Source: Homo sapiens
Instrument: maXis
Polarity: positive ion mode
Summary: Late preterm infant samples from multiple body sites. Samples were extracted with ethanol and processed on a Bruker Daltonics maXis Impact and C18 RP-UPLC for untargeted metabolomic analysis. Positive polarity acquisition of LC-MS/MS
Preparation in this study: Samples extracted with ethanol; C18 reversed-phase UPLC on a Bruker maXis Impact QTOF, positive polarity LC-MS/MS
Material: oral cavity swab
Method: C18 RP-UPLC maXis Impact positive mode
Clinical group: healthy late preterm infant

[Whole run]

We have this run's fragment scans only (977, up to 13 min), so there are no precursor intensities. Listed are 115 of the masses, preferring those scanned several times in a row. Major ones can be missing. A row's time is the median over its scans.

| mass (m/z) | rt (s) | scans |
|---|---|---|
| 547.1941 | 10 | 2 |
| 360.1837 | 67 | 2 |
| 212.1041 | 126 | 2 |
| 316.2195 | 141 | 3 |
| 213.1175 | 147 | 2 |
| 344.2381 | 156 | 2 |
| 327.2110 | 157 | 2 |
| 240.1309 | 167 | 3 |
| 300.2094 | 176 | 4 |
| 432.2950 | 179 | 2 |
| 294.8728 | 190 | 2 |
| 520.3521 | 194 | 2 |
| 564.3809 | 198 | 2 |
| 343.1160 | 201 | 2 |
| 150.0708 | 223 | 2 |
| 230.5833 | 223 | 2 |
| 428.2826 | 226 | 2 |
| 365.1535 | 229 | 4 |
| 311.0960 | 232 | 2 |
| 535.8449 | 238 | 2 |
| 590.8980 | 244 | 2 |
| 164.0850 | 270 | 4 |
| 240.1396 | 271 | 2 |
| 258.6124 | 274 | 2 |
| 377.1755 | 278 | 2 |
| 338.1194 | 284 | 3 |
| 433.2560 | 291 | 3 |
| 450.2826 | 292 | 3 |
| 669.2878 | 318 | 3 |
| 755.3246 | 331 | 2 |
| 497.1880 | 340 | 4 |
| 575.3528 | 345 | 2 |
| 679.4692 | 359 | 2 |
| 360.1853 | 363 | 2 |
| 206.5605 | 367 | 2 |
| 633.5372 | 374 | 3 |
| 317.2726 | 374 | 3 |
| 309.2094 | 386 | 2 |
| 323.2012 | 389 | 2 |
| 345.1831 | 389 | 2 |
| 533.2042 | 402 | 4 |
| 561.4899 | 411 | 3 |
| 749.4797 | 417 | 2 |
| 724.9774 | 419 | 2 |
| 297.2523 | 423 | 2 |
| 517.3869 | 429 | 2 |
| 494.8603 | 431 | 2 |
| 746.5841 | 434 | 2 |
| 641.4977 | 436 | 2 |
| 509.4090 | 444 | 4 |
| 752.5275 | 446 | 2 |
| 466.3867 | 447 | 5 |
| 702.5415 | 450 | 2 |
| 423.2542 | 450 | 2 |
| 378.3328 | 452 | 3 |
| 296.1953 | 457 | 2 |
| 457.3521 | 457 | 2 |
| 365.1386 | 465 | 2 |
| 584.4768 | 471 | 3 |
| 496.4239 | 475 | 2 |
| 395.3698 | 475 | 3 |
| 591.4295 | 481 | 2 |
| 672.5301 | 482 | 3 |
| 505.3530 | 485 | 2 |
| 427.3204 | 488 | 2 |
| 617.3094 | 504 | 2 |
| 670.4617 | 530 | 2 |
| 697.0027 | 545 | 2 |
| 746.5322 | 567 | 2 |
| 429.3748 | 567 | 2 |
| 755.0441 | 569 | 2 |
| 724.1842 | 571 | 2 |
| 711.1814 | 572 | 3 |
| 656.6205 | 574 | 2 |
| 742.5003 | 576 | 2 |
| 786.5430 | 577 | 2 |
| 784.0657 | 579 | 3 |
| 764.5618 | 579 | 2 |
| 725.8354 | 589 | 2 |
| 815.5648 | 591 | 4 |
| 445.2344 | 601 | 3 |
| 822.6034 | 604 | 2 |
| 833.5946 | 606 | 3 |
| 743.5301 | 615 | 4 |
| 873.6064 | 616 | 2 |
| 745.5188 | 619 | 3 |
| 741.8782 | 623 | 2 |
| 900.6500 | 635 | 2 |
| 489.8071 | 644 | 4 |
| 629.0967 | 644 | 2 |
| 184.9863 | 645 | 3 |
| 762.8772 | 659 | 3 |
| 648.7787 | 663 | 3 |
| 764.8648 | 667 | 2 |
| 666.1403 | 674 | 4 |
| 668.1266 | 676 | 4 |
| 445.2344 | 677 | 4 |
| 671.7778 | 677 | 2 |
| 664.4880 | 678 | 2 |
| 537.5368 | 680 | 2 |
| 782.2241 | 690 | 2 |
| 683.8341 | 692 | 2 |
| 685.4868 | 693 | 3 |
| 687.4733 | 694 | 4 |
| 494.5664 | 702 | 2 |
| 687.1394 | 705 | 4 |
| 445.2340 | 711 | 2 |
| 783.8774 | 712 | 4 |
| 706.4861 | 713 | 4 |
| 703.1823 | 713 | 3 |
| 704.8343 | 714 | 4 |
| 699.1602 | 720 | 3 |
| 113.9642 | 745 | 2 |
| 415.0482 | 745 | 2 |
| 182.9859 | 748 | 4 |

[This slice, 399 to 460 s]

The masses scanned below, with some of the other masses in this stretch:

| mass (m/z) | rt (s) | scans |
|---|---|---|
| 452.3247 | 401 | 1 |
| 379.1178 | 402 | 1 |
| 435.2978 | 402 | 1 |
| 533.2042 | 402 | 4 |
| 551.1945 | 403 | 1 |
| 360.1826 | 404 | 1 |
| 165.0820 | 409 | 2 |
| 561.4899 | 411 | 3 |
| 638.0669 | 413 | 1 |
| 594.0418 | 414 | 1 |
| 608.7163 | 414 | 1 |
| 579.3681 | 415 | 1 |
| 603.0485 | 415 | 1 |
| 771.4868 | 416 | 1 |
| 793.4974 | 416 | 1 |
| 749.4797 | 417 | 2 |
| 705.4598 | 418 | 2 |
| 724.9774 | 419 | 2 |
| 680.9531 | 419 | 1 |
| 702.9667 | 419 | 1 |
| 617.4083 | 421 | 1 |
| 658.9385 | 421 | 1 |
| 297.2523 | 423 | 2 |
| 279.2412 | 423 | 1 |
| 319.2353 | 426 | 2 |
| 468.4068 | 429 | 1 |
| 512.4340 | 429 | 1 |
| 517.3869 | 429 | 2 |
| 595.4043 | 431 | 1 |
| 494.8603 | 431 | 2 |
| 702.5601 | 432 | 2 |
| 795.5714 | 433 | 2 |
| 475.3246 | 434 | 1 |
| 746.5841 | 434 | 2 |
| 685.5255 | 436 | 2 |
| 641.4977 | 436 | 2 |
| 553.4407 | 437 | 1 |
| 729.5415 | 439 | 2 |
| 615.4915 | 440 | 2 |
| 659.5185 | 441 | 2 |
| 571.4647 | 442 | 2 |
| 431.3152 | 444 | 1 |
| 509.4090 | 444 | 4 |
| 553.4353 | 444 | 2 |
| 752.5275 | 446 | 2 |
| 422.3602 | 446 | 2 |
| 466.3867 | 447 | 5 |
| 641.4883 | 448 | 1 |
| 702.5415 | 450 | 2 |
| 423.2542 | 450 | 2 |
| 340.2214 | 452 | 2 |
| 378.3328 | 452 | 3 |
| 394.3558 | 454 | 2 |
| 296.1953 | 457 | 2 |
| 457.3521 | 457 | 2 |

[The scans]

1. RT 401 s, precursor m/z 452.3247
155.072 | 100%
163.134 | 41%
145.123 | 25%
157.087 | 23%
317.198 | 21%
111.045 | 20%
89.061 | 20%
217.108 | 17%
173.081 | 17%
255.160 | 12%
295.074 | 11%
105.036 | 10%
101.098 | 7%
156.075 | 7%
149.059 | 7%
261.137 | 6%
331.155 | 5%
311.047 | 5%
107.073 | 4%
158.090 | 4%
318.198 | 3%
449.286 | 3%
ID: [M+NH4]+ of C22H42O8; best candidate, uncertain: Bis[2-(2-butoxyethoxy)ethyl] hexandioate, CCCCOCCOCCOC(=O)CCCCC(=O)OCCOCCOCCCC. Confidence 0.66.
Candidates for C22H42O8 [M+NH4]+, with the chance of each: Bis[2-(2-butoxyethoxy)ethyl] hexandioate, CCCCOCCOCCOC(=O)CCCCC(=O)OCCOCCOCCCC: 0.66; bis[2-[2-(2-methylpropoxy)ethoxy]ethyl] hexanedioate, CC(C)COCCOCCOC(=O)CCCCC(=O)OCCOCCOCC(C)C: 0.05; something else: 0.29
Peak assignments: 89.061 = C4H9O2+; 101.098 = C6H13O+; 105.036 = C7H5O+; 111.045 = C6H7O2+; 145.123 = C8H17O2+; 149.059 = C9H9O2+; 155.072 = C8H11O3+; 157.087 = C8H13O3+; 163.134 = C8H19O3+; 173.081 = C8H13O4+; 217.108 = C10H17O5+

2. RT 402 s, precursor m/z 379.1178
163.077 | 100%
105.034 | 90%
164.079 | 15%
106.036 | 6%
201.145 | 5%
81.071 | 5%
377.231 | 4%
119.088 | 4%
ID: Ion C20H20NaO6+, likely [M+Na]+ of C20H20O6; structure open. Confidence 0.81.
Candidates for C20H20O6 [M+Na]+, with the chance of each: CC(COC(=O)C(C)OC(=O)c1ccccc1)OC(=O)c1ccccc1 (in silico): 0.06; CC(COC(=O)c1ccccc1)OC(=O)C(C)OC(=O)c1ccccc1 (in silico): 0.04; something else: 0.90
Peak assignments: 81.071 = C6H9+; 105.034 = C7H5O+; 119.088 = C9H11+; 163.077 = C10H11O2+

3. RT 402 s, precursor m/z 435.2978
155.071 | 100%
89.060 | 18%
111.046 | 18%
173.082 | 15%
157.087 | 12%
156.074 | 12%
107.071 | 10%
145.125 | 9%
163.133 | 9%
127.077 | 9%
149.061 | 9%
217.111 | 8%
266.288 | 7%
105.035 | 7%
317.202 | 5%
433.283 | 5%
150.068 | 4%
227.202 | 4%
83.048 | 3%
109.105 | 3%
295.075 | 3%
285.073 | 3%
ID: Comes out with scan 1, and together they fit one molecule, C22H42O8, as [M+NH4]+ there and [M+H]+ here. [M+H]+ of C22H42O8. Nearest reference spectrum Bis[2-(2-butoxyethoxy)ethyl] hexandioate, CCCCOCCOCCOC(=O)CCCCC(=O)OCCOCCOCCCC; the fit is partial, so an isomer is as likely.
Peak assignments: 83.048 = C5H7O+; 89.060 = C4H9O2+; 107.071 = C4H11O3+; 111.046 = C6H7O2+; 127.077 = C7H11O2+; 155.071 = C8H11O3+; 157.087 = C8H13O3+; 163.133 = C8H19O3+; 173.082 = C8H13O4+

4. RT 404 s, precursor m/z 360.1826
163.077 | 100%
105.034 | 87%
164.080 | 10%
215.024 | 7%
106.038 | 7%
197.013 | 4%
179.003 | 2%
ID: [M+NH4]+ of C20H22O5; best candidate, uncertain: Di(propylene glycol) dibenzoate, CC(COCC(C)OC(=O)c1ccccc1)OC(=O)c1ccccc1. Confidence 0.63. Class: Benzene and substituted derivatives.
Candidates for C20H22O5 [M+NH4]+, with the chance of each: Di(propylene glycol) dibenzoate, CC(COCC(C)OC(=O)c1ccccc1)OC(=O)c1ccccc1: 0.63; 2-(2-benzoyloxypropoxy)propyl benzoate, CC(COC(=O)c1ccccc1)OCC(C)OC(=O)c1ccccc1: 0.14; 2-(1-benzoyloxypropan-2-yloxy)propyl benzoate, CC(COC(=O)c1ccccc1)OC(C)COC(=O)c1ccccc1: 0.06; 3-(3-benzoyloxypropoxy)propyl benzoate, O=C(OCCCOCCCOC(=O)c1ccccc1)c1ccccc1: 0.04; something else: 0.13
Peak assignments: 105.034 = C7H5O+; 163.077 = C10H11O2+ loss of C10H15NO3

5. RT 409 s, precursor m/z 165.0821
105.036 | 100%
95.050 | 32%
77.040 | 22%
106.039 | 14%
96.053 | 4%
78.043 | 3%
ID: Ion formula probably C10H11O2+. What was isolated is the M+2 isotope of that ion.

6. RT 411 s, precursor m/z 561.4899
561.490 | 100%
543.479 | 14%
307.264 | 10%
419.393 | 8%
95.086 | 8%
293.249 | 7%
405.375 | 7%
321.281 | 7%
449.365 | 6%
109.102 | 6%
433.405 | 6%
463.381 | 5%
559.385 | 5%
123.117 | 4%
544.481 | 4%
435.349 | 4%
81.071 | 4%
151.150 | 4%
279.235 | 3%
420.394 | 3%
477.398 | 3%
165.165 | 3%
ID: Composition C36H65O4+; not identified further. Confidence 1.00.
Peak assignments: 81.071 = C6H9+; 95.086 = C7H11+; 109.102 = C8H13+; 123.117 = C9H15+; 151.150 = C11H19+; 165.165 = C12H21+; 279.235 = C18H31O2+; 293.249 = C19H33O2+; 307.264 = C20H35O2+; 321.281 = C21H37O2+; 405.375 = C27H49O2+ loss of C9H16O2; 419.393 = C28H51O2+ loss of C8H14O2; 433.405 = C29H53O2+ loss of C7H12O2; 435.349 = C27H47O4+ loss of C9H18; 449.365 = C28H49O4+ loss of C8H16; 463.381 = C29H51O4+ loss of C7H14; 477.398 = C30H53O4+ loss of C6H12; 543.479 = C36H63O3+ loss of H2O; 561.490 = precursor

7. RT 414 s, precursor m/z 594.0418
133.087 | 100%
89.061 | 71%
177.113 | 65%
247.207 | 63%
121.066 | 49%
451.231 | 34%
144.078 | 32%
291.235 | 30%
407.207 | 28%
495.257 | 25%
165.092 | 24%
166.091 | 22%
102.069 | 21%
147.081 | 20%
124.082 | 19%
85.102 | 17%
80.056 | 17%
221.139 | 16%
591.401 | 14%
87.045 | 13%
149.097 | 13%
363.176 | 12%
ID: Low-mass fragments fit 89.061 C4H9O2+, 87.045 C4H7O2+, 85.102 C6H13+. No confident formula. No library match.

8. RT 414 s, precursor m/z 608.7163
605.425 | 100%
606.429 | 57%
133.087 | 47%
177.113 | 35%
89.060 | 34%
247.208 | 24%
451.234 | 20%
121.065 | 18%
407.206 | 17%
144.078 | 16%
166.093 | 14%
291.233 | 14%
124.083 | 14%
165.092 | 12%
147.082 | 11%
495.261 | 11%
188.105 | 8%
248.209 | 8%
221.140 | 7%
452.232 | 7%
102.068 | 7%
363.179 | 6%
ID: Low-mass fragments fit 89.060 C4H9O2+. No confident formula. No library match.

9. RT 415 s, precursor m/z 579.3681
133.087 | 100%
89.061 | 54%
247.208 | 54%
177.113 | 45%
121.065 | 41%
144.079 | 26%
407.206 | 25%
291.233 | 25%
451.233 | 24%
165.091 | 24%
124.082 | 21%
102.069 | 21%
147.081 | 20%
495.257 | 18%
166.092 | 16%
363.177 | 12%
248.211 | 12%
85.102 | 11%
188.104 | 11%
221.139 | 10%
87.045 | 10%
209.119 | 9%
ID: Low-mass fragments fit 89.061 C4H9O2+, 87.045 C4H7O2+, 85.102 C6H13+. No confident formula. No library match.

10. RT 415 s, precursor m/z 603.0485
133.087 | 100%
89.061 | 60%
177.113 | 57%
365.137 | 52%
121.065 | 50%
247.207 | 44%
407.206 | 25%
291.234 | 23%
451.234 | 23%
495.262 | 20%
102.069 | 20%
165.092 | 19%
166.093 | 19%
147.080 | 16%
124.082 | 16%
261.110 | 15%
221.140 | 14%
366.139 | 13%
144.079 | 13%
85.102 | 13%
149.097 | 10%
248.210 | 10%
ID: Low-mass fragments fit 89.061 C4H9O2+, 85.102 C6H13+. No confident formula. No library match.

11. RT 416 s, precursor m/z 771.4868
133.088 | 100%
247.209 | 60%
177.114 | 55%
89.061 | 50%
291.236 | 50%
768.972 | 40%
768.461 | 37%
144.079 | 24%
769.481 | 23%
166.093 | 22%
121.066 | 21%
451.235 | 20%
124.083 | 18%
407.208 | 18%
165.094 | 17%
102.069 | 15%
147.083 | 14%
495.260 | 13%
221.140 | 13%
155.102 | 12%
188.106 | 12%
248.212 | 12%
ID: Low-mass fragments fit 89.061 C4H9O2+. No confident formula. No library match.

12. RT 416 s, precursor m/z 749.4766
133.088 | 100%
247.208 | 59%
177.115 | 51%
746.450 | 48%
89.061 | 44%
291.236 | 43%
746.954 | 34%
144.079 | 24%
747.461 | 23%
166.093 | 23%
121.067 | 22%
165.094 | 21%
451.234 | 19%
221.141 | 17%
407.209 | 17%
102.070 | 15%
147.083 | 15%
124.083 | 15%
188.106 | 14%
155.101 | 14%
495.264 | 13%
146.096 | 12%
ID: Low-mass fragments fit 89.061 C4H9O2+. No confident formula. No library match.

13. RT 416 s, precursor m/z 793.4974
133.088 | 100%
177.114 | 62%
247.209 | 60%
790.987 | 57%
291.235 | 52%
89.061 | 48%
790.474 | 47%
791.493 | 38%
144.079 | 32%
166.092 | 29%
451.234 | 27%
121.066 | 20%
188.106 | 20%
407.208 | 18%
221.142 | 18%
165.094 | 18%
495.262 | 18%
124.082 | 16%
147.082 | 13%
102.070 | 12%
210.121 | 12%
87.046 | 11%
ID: Low-mass fragments fit 89.061 C4H9O2+, 87.046 C4H7O2+. No confident formula. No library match.

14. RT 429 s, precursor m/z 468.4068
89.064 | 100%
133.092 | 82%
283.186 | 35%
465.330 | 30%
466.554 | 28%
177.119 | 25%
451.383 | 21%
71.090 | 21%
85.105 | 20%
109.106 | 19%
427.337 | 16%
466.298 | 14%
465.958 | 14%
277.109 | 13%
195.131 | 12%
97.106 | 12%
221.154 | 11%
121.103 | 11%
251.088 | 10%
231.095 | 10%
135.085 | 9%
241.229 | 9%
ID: Neutral losses: NH3 to 451.383. Low-mass fragments fit 121.103 C9H13+. No confident formula. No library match.

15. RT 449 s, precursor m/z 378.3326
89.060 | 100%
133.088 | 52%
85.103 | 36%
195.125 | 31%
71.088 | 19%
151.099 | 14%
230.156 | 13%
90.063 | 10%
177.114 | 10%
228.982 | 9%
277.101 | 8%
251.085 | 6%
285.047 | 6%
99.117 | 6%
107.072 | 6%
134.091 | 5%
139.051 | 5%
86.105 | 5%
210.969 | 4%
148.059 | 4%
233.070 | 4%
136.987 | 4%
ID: Low-mass fragments fit 99.117 C7H15+, 89.060 C4H9O2+, 85.103 C6H13+. No confident formula. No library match.

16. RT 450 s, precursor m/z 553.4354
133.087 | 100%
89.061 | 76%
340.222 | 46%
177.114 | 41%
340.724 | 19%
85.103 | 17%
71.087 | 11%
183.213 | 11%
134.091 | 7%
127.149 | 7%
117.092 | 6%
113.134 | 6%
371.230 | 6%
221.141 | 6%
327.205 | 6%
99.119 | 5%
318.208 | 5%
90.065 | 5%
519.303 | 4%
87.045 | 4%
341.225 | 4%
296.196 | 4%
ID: Ion C29H61O9+, likely [M+H]+ of C29H60O9; structure open. A better scan would help confirm this. Confidence 0.81.
Candidates for C29H60O9 [M+H]+, with the chance of each: CCCCCCCCCCCCCOCCOCCOCCOCCOCCOCCOCCOCCO: 0.19; something else: 0.81
Peak assignments: 71.087 = C5H11+; 85.103 = C6H13+; 87.045 = C4H7O2+; 89.061 = C4H9O2+; 99.119 = C7H15+; 113.134 = C8H17+; 117.092 = C6H13O2+; 127.149 = C9H19+; 133.087 = C6H13O3+; 177.114 = C8H17O4+; 183.213 = C13H27+; 221.141 = C10H21O5+; 327.205 = C14H31O8+; 371.230 = C16H35O9+ loss of C13H26

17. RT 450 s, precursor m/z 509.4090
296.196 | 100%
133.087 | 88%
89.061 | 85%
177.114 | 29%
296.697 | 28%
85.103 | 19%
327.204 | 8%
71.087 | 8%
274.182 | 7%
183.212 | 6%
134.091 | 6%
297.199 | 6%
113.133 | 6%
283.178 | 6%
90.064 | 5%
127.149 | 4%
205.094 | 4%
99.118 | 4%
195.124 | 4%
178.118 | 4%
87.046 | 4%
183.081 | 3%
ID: Ion C27H57O8+, likely [M+H]+ of C27H56O8; structure open. A better scan would help confirm this. Confidence 0.85.
Candidates for C27H56O8 [M+H]+, with the chance of each: CCCCCCCCCCCCCOCCOCCOCCOCCOCCOCCOCCO: 0.10; CC(C)CCCCCCCCCCOCCOCCOCCOCCOCCOCCOCCO: 0.08; something else: 0.82
Peak assignments: 71.087 = C5H11+; 85.103 = C6H13+; 99.118 = C7H15+; 113.133 = C8H17+; 127.149 = C9H19+; 183.212 = C13H27+; 283.178 = C12H27O7+; 327.204 = C14H31O8+ loss of C13H26

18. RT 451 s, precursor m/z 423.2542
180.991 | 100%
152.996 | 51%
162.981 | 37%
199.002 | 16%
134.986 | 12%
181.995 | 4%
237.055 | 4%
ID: Ion formula probably C20H40O7P+. A better scan would help confirm this. Confidence 0.70.
Candidates for C20H39O7P [M+H]+, with the chance of each: dibutyl 2-dibutoxyphosphorylbutanedioate, CCCCOC(=O)CC(C(=O)OCCCC)P(=O)(OCCCC)OCCCC: 0.33; something else: 0.67
Peak assignments: 134.986 = C3H4O4P+; 152.996 = C3H6O5P+; 162.981 = C4H4O5P+; 180.991 = C4H6O6P+

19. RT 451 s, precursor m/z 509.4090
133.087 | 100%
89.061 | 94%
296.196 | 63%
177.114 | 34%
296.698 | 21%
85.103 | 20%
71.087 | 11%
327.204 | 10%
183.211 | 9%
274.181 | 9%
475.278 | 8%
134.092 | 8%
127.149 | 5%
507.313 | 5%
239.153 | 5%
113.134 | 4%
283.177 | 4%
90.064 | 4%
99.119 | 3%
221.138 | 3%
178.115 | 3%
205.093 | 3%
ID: Ion C27H57O8+, likely [M+H]+ of C27H56O8; structure open. A better scan would help confirm this. Confidence 0.87.
Candidates for C27H56O8 [M+H]+, with the chance of each: CCCCCCCCCCCCCOCCOCCOCCOCCOCCOCCOCCO: 0.10; CC(C)CCCCCCCCCCOCCOCCOCCOCCOCCOCCOCCO: 0.08; something else: 0.82
Peak assignments: 71.087 = C5H11+; 85.103 = C6H13+; 113.134 = C8H17+; 127.149 = C9H19+; 183.211 = C13H27+; 283.177 = C12H27O7+; 327.204 = C14H31O8+ loss of C13H26

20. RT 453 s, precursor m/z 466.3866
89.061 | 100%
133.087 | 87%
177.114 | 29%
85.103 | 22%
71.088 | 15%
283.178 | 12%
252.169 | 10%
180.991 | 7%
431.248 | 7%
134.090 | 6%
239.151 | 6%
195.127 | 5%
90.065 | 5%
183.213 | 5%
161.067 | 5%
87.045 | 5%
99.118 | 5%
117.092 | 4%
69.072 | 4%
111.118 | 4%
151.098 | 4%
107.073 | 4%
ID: Low-mass fragments fit 89.061 C4H9O2+, 85.103 C6H13+. No confident formula. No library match.

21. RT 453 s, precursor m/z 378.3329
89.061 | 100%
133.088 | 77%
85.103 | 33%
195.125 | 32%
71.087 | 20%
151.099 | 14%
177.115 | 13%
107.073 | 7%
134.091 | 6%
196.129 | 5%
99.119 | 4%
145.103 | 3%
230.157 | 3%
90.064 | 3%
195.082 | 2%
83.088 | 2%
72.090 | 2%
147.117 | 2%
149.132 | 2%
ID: Low-mass fragments fit 89.061 C4H9O2+, 85.103 C6H13+, 71.087 C5H11+. No confident formula. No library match.

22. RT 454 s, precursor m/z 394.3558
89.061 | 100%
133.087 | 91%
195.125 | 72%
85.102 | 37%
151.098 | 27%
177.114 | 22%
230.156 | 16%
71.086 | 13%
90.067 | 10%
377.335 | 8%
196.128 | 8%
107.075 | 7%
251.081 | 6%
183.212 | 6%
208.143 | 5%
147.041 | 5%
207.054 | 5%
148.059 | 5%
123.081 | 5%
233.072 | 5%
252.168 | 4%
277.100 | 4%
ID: Tentatively 2-[2-[2-(2-tridecoxyethoxy)ethoxy]ethoxy]ethanol, CCCCCCCCCCCCCOCCOCCOCCOCCO or a related isomer (C21H44O5, [M+NH4]+). A better scan would help confirm this. Confidence 0.58.
Peak assignments: 71.086 = C5H11+; 85.102 = C6H13+; 123.081 = C8H11O+; 151.098 = C6H15O4+; 183.212 = C13H27+; 195.125 = C8H19O5+ loss of C13H29N

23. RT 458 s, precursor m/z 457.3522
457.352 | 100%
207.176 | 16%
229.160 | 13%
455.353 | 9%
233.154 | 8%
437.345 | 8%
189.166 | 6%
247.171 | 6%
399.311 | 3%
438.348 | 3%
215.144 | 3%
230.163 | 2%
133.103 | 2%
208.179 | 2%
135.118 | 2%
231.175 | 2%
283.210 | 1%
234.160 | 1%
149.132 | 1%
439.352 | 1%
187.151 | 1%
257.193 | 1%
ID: Ion formula probably C24H50NaO6+. Another ion of the same compound would help confirm this.

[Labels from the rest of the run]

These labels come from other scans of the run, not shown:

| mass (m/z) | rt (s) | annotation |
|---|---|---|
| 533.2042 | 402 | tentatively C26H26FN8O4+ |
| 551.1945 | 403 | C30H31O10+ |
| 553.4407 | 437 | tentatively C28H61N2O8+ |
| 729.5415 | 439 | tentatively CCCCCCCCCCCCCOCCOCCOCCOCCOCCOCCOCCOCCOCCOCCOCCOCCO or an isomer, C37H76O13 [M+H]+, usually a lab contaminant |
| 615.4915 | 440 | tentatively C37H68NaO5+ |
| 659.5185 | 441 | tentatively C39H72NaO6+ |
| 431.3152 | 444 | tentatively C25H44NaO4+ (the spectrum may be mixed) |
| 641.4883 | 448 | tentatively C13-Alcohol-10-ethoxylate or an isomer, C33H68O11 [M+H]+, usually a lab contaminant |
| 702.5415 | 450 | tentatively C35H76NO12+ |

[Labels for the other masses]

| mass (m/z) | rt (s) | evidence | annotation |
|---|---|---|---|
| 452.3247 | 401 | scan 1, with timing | probably [M+NH4]+ of the molecule that gives 435.2978 (tentatively Bis[2-(2-butoxyethoxy)ethyl] hexandioate or an isomer), usually a lab contaminant |
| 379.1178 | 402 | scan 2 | probably C20H20O6 [M+Na]+ |
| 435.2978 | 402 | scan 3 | tentatively Bis[2-(2-butoxyethoxy)ethyl] hexandioate or an isomer, C22H42O8 [M+H]+, usually a lab contaminant |
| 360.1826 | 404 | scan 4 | tentatively Di(propylene glycol) dibenzoate, C20H22O5 [M+NH4]+, usually a lab contaminant |
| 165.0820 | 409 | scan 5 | perhaps an isotope peak of C10H11O2+ |
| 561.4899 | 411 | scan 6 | C36H65O4+ |
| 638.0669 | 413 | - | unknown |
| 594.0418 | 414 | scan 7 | unknown |
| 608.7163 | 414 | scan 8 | unknown |
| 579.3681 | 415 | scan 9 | unknown |
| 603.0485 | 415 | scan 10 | unknown |
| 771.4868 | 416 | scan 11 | unknown |
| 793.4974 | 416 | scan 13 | unknown |
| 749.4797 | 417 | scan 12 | unknown |
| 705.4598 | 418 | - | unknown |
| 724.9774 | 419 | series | probably a PEG-type polymer or detergent, one of a series 44.026 Da apart in neutral mass |
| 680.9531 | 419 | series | probably a PEG-type polymer or detergent, one of a series 44.026 Da apart in neutral mass |
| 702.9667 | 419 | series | probably a PEG-type polymer or detergent, one of a series 44.026 Da apart in neutral mass |
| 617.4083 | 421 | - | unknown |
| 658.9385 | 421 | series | probably a PEG-type polymer or detergent, one of a series 44.026 Da apart in neutral mass |
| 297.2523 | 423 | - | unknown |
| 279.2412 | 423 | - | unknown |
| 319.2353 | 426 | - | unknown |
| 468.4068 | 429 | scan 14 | unknown |
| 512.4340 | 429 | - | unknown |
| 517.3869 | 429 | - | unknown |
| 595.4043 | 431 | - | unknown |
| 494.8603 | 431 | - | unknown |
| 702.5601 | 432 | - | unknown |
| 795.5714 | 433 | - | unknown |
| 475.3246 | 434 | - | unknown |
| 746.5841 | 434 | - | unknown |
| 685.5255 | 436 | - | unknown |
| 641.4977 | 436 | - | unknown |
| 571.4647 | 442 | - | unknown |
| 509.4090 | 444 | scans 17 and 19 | probably C27H56O8 [M+H]+ |
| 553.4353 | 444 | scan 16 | probably C29H60O9 [M+H]+ |
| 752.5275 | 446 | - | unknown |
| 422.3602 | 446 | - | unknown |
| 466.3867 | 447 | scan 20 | unknown |
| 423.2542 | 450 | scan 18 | tentatively C20H40O7P+ |
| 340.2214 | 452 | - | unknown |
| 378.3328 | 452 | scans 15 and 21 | unknown |
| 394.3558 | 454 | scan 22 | tentatively 2-[2-[2-(2-tridecoxyethoxy)ethoxy]ethoxy]ethanol or an isomer, C21H44O5 [M+NH4]+, usually a lab contaminant |
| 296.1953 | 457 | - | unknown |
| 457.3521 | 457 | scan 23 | tentatively C24H50NaO6+ |

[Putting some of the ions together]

- At 402 s, 2 masses probably come from one molecule, tentatively Bis[2-(2-butoxyethoxy)ethyl] hexandioate or an isomer (C22H42O8), usually a lab contaminant: 435.2978 [M+H]+ and 452.3247 [M+NH4]+.